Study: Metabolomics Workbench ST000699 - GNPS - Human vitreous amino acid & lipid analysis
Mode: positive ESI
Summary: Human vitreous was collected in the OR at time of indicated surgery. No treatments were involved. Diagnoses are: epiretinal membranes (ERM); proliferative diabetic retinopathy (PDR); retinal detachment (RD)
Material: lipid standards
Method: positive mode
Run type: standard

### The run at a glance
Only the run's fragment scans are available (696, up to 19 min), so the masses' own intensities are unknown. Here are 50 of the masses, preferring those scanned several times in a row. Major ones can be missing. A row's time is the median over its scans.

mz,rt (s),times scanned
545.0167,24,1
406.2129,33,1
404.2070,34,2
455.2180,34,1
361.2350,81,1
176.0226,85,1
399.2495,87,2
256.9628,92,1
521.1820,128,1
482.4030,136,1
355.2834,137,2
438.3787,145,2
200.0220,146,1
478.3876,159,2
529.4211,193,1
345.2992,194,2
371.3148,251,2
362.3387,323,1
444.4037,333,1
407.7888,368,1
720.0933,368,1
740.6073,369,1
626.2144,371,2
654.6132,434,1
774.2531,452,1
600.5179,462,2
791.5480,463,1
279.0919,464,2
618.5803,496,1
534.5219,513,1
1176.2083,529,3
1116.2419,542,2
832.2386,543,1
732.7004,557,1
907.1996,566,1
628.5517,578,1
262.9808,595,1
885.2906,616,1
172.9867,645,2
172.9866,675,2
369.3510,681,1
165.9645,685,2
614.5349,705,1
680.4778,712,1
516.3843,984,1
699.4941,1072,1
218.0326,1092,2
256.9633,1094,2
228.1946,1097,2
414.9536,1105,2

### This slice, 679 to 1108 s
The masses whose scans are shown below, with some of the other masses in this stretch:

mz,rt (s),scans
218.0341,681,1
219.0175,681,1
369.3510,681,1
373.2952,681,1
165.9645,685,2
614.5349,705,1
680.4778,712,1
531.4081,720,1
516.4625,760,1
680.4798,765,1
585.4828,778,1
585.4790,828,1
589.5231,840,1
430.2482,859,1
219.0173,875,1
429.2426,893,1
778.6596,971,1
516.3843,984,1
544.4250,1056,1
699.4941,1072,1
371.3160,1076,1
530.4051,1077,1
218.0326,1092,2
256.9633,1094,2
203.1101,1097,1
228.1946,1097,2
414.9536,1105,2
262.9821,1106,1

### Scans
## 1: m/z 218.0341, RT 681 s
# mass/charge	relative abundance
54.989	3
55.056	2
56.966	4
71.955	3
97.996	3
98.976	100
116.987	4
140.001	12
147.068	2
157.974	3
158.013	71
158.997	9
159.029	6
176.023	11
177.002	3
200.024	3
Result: Reads as calcium adduct ion (CaC6H12NO5+).

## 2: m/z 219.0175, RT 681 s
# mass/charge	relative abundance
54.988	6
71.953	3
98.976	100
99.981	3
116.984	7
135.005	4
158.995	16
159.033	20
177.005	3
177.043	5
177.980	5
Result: Reads as metal adduct ion.

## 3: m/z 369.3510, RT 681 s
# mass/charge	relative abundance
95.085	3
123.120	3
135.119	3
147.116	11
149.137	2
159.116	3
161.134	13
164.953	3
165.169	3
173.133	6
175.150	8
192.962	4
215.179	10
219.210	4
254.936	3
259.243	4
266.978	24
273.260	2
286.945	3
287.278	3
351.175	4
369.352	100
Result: Composition C27H45+; not identified further. Class: Steroids and steroid derivatives.
Peak assignments: 95.085 C7H11+; 147.116 C11H15+; 159.116 C12H15+; 161.134 C12H17+; 173.133 C13H17+; 175.150 C13H19+; 215.179 C16H23+; 219.210 C16H27+; 259.243 C19H31+; 369.352 precursor

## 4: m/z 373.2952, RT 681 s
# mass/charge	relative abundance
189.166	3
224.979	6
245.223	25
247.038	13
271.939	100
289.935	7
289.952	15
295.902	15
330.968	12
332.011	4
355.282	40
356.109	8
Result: Composition C21H41O5+; not identified further. This ion alone may not settle the call. Much of the strong signal is not assigned to this ion.

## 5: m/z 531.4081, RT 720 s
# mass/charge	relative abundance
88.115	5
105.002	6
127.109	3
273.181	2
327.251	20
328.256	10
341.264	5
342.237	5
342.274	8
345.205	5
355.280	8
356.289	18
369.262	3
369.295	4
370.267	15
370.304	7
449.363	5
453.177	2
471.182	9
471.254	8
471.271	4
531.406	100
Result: Best ion formula, uncertain: C29H56NO7+. What was isolated is the M+1 isotope of that ion.

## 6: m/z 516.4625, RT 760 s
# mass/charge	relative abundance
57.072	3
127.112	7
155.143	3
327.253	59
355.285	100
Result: Composition C30H62NO5+; not identified further. Much of the strong signal is not assigned to this ion.

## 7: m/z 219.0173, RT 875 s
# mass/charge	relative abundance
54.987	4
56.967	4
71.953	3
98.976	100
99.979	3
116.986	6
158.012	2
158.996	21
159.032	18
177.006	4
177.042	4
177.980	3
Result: Reads as metal adduct ion.

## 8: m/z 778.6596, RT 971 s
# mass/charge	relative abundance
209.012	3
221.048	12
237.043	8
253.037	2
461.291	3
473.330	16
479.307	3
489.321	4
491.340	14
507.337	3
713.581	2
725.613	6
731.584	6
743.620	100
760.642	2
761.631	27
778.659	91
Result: Precursor loses NH3 to 761.631, H2O + NH3 to 743.620.

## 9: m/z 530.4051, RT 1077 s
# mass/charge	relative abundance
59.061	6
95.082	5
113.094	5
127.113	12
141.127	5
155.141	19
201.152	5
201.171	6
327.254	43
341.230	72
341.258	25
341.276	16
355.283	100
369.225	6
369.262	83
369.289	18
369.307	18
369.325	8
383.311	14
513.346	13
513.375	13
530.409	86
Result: Best ion formula, uncertain: C29H56NO7+. This scan alone may not settle the call.
Peak assignments: 141.127 C9H17O+; 327.254 C19H35O4+; 341.230 C19H33O5+; 355.283 C21H39O4+; 369.262 C21H37O5+; 513.375 C29H53O7+ (loss of NH3); 530.409 precursor

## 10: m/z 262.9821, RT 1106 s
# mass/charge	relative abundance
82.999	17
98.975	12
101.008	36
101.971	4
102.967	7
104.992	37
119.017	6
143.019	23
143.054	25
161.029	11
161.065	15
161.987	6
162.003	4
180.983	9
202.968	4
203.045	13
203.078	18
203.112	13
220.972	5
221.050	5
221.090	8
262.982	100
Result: Precursor loses C2H2O to 220.972.

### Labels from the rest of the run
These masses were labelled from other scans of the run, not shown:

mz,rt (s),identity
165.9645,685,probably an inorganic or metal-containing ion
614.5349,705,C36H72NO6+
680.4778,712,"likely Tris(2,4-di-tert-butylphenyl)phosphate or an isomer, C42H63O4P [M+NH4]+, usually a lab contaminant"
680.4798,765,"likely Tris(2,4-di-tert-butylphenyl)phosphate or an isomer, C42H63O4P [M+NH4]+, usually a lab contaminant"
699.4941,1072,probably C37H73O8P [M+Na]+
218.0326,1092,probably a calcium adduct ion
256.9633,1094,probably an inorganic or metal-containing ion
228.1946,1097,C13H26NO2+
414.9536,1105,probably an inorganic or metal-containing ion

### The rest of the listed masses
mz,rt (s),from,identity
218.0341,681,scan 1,probably a calcium adduct ion
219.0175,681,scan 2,probably a metal adduct ion
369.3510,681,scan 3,C27H45+
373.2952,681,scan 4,probably C21H41O5+ (the spectrum may be mixed)
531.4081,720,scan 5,perhaps an isotope peak of C29H56NO7+
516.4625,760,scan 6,probably C30H62NO5+ (the spectrum may be mixed)
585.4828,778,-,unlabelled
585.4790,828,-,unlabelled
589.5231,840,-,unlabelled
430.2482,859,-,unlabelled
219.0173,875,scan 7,probably a metal adduct ion
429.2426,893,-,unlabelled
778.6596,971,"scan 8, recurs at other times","unlabelled (perhaps background, or a peak's tail)"
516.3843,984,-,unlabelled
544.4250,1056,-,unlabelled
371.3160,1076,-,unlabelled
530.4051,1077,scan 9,tentatively C29H56NO7+
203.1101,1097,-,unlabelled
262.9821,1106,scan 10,unlabelled